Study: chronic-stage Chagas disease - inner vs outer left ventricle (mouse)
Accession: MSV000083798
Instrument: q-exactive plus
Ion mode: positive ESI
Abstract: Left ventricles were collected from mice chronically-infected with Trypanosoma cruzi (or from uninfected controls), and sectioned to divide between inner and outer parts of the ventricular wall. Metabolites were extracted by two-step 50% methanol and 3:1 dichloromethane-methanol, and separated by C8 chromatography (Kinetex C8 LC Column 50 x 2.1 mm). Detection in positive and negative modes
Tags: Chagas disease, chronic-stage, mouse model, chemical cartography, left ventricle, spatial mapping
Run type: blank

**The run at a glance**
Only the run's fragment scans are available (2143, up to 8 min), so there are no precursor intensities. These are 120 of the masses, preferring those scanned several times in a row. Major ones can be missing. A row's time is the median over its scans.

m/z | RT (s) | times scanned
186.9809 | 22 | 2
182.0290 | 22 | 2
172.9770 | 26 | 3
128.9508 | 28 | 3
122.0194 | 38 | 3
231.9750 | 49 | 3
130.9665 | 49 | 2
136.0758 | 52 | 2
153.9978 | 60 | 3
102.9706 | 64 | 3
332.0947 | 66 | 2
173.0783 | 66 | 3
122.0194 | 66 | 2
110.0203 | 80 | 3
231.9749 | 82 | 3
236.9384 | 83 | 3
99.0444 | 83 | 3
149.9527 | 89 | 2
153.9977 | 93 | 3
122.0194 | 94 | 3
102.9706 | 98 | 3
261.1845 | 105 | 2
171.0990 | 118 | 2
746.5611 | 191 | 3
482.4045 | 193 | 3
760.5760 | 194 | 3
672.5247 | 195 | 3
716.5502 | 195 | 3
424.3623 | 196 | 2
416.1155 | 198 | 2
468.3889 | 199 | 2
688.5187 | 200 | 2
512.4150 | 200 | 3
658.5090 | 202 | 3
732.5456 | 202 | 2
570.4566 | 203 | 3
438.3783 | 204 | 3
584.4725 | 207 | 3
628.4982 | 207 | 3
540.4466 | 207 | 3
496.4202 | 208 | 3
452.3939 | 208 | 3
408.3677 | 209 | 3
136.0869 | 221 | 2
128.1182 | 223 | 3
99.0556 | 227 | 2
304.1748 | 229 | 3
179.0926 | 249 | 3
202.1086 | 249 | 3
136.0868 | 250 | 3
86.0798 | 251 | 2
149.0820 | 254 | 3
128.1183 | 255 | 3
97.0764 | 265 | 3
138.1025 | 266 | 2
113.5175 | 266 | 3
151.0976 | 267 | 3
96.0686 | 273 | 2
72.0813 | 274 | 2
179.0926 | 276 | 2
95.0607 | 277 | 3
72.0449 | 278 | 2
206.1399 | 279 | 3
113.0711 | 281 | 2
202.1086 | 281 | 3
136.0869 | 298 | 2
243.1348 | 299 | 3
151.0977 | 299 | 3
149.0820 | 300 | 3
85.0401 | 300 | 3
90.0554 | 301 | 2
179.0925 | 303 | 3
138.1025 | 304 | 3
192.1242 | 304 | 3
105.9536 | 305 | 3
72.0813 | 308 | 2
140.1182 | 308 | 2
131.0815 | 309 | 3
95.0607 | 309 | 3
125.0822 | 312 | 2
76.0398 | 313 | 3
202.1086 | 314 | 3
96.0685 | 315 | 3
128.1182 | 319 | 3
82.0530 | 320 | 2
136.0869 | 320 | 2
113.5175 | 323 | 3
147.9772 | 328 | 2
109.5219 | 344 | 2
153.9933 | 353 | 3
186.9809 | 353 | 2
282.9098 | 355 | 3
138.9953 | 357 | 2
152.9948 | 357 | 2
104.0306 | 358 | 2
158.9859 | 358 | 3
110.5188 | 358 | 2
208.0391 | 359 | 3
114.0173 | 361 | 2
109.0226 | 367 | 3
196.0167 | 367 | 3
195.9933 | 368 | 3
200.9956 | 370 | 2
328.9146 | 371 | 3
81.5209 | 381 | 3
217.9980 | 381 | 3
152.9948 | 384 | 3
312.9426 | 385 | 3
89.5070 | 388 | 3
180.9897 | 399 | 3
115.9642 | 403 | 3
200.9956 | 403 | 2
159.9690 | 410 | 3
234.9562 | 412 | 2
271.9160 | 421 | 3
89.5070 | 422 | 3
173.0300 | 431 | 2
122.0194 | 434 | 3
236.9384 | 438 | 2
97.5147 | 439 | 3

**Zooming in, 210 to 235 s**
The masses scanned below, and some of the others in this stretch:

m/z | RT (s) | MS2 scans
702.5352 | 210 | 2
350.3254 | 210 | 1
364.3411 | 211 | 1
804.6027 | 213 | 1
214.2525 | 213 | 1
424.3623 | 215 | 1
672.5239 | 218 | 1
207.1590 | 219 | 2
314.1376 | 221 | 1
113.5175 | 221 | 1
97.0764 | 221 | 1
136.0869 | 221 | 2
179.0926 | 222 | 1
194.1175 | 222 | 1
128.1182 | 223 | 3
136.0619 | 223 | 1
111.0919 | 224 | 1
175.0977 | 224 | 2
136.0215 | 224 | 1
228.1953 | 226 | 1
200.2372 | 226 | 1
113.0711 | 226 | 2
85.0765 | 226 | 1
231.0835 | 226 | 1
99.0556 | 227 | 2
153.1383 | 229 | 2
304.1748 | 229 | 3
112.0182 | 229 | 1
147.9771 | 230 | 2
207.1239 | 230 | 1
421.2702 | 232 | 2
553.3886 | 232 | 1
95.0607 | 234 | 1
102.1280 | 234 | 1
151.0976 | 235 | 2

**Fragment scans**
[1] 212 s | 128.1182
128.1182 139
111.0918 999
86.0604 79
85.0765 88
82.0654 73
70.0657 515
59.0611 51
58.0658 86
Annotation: Composition C6H14N3+; not identified further.
Chance of each structure for C6H13N3 [M+H]+: (2-methyl-1,4,5,6-tetrahydropyrimidin-6-yl)methanamine, CC1=NCCC(CN)N1 (12%); 3-(3-aminopropylamino)propanenitrile, N#CCCNCCCN (6%); not listed (82%)
Peak formulas, by exact mass: 58.0658 C3H8N+ (loss of C3H6N2); 59.0611 C2H7N2+ (loss of C4H7N); 70.0657 C4H8N+ (loss of C2H6N2); 82.0654 C5H8N+ (loss of CH6N2); 85.0765 C4H9N2+ (loss of C2H5N); 111.0918 C6H11N2+ (loss of NH3); 128.1182 C6H14N3+ precursor

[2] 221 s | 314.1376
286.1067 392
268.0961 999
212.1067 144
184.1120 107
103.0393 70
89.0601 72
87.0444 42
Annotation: Likely Coumarin 314, CCOC(=O)c1cc2cc3c4c(c2oc1=O)CCCN4CCC3 (C18H19NO4, [M+H]+). Likely class: Coumarins and derivatives.
Chance of each structure for C18H19NO4 [M+H]+: Coumarin 314, CCOC(=O)c1cc2cc3c4c(c2oc1=O)CCCN4CCC3 (89%); not listed (11%)
Peak formulas, by exact mass: 87.0444 C4H7O2+; 103.0393 C4H7O3+; 184.1120 C13H14N+; 212.1067 C14H14NO+; 268.0961 C16H14NO3+ (loss of C2H6O); 286.1067 C16H16NO4+ (loss of C2H4)

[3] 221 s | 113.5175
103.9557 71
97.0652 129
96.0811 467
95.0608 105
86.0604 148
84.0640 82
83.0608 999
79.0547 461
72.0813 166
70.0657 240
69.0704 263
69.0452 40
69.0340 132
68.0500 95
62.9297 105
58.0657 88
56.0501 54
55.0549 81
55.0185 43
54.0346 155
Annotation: No annotation.

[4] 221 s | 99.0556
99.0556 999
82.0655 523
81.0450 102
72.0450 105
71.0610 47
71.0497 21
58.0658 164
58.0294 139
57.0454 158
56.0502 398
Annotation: C4H7N2O+; most likely C4H6N2O as [M+H]+. No structure assigned.
Peak formulas, by exact mass: 56.0502 C3H6N+ (loss of HNCO); 57.0454 C2H5N2+ (loss of C2H2O); 58.0294 C2H4NO+ (loss of C2H3N); 71.0610 C3H7N2+ (loss of CO); 72.0450 C3H6NO+ (loss of HCN); 81.0450 C4H5N2+ (loss of H2O); 99.0556 C4H7N2O+ precursor

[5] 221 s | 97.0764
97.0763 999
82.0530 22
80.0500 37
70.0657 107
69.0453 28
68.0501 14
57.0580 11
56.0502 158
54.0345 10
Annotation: Composition C5H9N2+; not identified further.
Peak formulas, by exact mass: 54.0345 C3H4N+ (loss of C2H5N); 56.0502 C3H6N+ (loss of C2H3N); 68.0501 C4H6N+ (loss of CH3N); 69.0453 C3H5N2+ (loss of C2H4); 70.0657 C4H8N+ (loss of HCN); 80.0500 C5H6N+ (loss of NH3); 97.0763 C5H9N2+ precursor

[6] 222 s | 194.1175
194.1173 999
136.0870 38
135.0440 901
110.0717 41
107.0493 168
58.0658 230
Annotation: Tentatively (4-carboxyphenyl)methyl-trimethylazanium, C[N+](C)(C)Cc1ccc(C(=O)O)cc1 or a related isomer (C11H16NO2, [M]+).
Chance of each structure for C11H16NO2 [M]+: (4-carboxyphenyl)methyl-trimethylazanium, C[N+](C)(C)Cc1ccc(C(=O)O)cc1 (34%); (3-carboxyphenyl)methyl-trimethylazanium, C[N+](C)(C)Cc1cccc(C(=O)O)c1 (6%); not listed (60%)
Peak formulas, by exact mass: 58.0658 C3H8N+; 107.0493 C7H7O+ (loss of C4H9NO); 135.0440 C8H7O2+ (loss of C3H9N); 194.1173 C11H16NO2+ precursor

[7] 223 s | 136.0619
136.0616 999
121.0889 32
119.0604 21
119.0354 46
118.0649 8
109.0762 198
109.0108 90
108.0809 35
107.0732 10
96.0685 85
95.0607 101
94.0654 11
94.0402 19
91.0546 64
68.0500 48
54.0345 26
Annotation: Tentative composition C5H6N5+. This spectrum alone may not be enough to confirm it.

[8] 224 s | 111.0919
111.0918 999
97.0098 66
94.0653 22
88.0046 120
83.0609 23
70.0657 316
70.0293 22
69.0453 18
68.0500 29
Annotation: Composition C6H11N2+; not identified further.
Peak formulas, by exact mass: 68.0500 C4H6N+ (loss of C2H5N); 69.0453 C3H5N2+ (loss of C3H6); 70.0657 C4H8N+ (loss of C2H3N); 83.0609 C4H7N2+ (loss of C2H4); 94.0653 C6H8N+ (loss of NH3); 111.0918 C6H11N2+ precursor

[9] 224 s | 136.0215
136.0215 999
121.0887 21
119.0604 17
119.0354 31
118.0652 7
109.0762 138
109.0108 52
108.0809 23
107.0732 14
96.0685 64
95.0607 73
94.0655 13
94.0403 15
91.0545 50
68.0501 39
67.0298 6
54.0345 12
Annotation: Tentative composition C7H6NS+. This spectrum alone may not be enough to confirm it.

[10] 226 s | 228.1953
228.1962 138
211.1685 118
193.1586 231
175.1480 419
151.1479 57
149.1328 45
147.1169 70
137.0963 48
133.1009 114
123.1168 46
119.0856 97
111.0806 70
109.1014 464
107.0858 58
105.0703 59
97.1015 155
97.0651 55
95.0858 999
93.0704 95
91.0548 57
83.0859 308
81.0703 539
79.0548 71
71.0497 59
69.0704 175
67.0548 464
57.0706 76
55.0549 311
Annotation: Composition C13H26NO2+; not identified further.
Peak formulas, by exact mass: 55.0549 C4H7+; 57.0706 C4H9+; 67.0548 C5H7+; 69.0704 C5H9+; 71.0497 C4H7O+; 79.0548 C6H7+; 81.0703 C6H9+; 83.0859 C6H11+; 91.0548 C7H7+; 93.0704 C7H9+; 95.0858 C7H11+; 97.0651 C6H9O+; 97.1015 C7H13+; 105.0703 C8H9+; 107.0858 C8H11+; 109.1014 C8H13+; 111.0806 C7H11O+; 119.0856 C9H11+; 123.1168 C9H15+; 133.1009 C10H13+; 147.1169 C11H15+; 149.1328 C11H17+; 151.1479 C11H19+ (loss of C2H7NO2); 175.1480 C13H19+ (loss of 2 H2O + NH3); 193.1586 C13H21O+ (loss of H2O + NH3); 211.1685 C13H23O2+ (loss of NH3); 228.1962 C13H26NO2+ precursor

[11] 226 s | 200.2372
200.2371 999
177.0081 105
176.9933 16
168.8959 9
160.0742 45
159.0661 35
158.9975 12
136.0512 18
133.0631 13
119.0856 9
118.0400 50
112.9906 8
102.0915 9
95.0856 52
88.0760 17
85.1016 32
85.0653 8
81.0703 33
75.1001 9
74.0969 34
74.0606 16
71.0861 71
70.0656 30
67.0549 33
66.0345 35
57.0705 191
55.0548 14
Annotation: Tentative composition C13H30N+. This spectrum alone may not be enough to confirm it.

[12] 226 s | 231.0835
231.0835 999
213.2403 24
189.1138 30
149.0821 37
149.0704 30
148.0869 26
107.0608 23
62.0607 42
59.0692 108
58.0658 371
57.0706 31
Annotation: Tentative formulas, best first: C6H11N6O4+, score 0.11. Fragments with one fitting formula: 148.0869 C8H10N3+, 57.0706 C4H9+.

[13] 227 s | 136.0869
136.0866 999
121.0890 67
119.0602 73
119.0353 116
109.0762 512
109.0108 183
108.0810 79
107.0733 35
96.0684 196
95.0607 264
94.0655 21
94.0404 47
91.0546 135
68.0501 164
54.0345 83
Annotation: Composition C7H10N3+; not identified further.
Peak formulas, by exact mass: 54.0345 C3H4N+ (loss of C4H6N2); 68.0501 C4H6N+ (loss of C3H4N2); 94.0404 C4H4N3+ (loss of C3H6); 94.0655 C6H8N+ (loss of CH2N2); 95.0607 C5H7N2+ (loss of C2H3N); 109.0762 C6H9N2+ (loss of HCN); 119.0602 C7H7N2+ (loss of NH3); 136.0866 C7H10N3+ precursor

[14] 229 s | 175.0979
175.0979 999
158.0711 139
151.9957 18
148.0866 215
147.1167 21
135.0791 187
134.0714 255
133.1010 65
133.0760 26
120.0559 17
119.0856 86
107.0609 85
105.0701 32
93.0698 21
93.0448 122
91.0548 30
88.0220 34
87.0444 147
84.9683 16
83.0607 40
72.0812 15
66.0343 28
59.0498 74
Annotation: Tentative composition C9H11N4+.
Peak formulas, by exact mass: 66.0343 C4H4N+; 83.0607 C4H7N2+ (loss of C5H4N2); 91.0548 C7H7+ (loss of C2H4N4); 93.0448 C5H5N2+ (loss of C4H6N2); 93.0698 C7H9+ (loss of C2H2N4); 107.0609 C6H7N2+ (loss of C3H4N2); 120.0559 C6H6N3+ (loss of C3H5N); 133.0760 C8H9N2+ (loss of CH2N2); 134.0714 C7H8N3+ (loss of C2H3N); 135.0791 C7H9N3+•; 148.0866 C8H10N3+ (loss of HCN); 158.0711 C9H8N3+ (loss of NH3); 175.0979 C9H11N4+ precursor

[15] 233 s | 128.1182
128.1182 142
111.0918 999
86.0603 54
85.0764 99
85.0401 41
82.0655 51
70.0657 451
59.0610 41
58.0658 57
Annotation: Composition C6H14N3+; not identified further.
Chance of each structure for C6H13N3 [M+H]+: (2-methyl-1,4,5,6-tetrahydropyrimidin-6-yl)methanamine, CC1=NCCC(CN)N1 (12%); 3-(3-aminopropylamino)propanenitrile, N#CCCNCCCN (6%); not listed (82%)
Peak formulas, by exact mass: 58.0658 C3H8N+ (loss of C3H6N2); 59.0610 C2H7N2+ (loss of C4H7N); 70.0657 C4H8N+ (loss of C2H6N2); 82.0655 C5H8N+ (loss of CH6N2); 85.0764 C4H9N2+ (loss of C2H5N); 111.0918 C6H11N2+ (loss of NH3); 128.1182 C6H14N3+ precursor

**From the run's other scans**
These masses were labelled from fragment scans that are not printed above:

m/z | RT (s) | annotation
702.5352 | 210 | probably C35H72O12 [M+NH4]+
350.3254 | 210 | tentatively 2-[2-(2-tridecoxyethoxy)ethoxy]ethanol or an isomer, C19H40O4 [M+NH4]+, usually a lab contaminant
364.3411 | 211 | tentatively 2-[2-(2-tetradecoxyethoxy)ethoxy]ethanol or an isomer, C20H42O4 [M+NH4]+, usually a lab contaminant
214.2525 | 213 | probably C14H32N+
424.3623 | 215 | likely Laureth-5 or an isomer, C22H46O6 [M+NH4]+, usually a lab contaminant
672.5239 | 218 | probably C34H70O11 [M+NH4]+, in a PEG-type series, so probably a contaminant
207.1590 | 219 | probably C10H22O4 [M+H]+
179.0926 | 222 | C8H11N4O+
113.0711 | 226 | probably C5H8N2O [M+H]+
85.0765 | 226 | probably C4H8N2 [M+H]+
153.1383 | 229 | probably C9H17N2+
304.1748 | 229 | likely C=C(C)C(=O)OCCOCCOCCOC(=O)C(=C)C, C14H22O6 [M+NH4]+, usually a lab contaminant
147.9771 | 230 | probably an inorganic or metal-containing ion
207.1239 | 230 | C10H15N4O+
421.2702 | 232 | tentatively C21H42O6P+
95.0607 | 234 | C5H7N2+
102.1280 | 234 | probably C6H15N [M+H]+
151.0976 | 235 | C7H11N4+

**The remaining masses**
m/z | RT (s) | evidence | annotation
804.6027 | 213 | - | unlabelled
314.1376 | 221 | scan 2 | likely Coumarin 314, C18H19NO4 [M+H]+, usually a lab contaminant
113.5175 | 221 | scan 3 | unlabelled
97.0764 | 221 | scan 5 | C5H9N2+
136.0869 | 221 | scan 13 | C7H10N3+
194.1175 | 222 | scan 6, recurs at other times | tentatively (4-carboxyphenyl)methyl-trimethylazanium or an isomer, C11H16NO2 [M]+, usually a lab contaminant (perhaps background, or a peak's tail)
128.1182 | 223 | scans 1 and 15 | C6H14N3+
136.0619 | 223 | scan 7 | tentatively C5H6N5+
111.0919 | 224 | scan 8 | C6H11N2+
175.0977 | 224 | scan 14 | tentatively C9H11N4+
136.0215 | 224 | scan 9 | tentatively C7H6NS+
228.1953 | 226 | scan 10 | C13H26NO2+
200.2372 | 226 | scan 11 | tentatively C13H30N+
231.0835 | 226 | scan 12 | unlabelled
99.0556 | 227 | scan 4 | probably C4H6N2O [M+H]+
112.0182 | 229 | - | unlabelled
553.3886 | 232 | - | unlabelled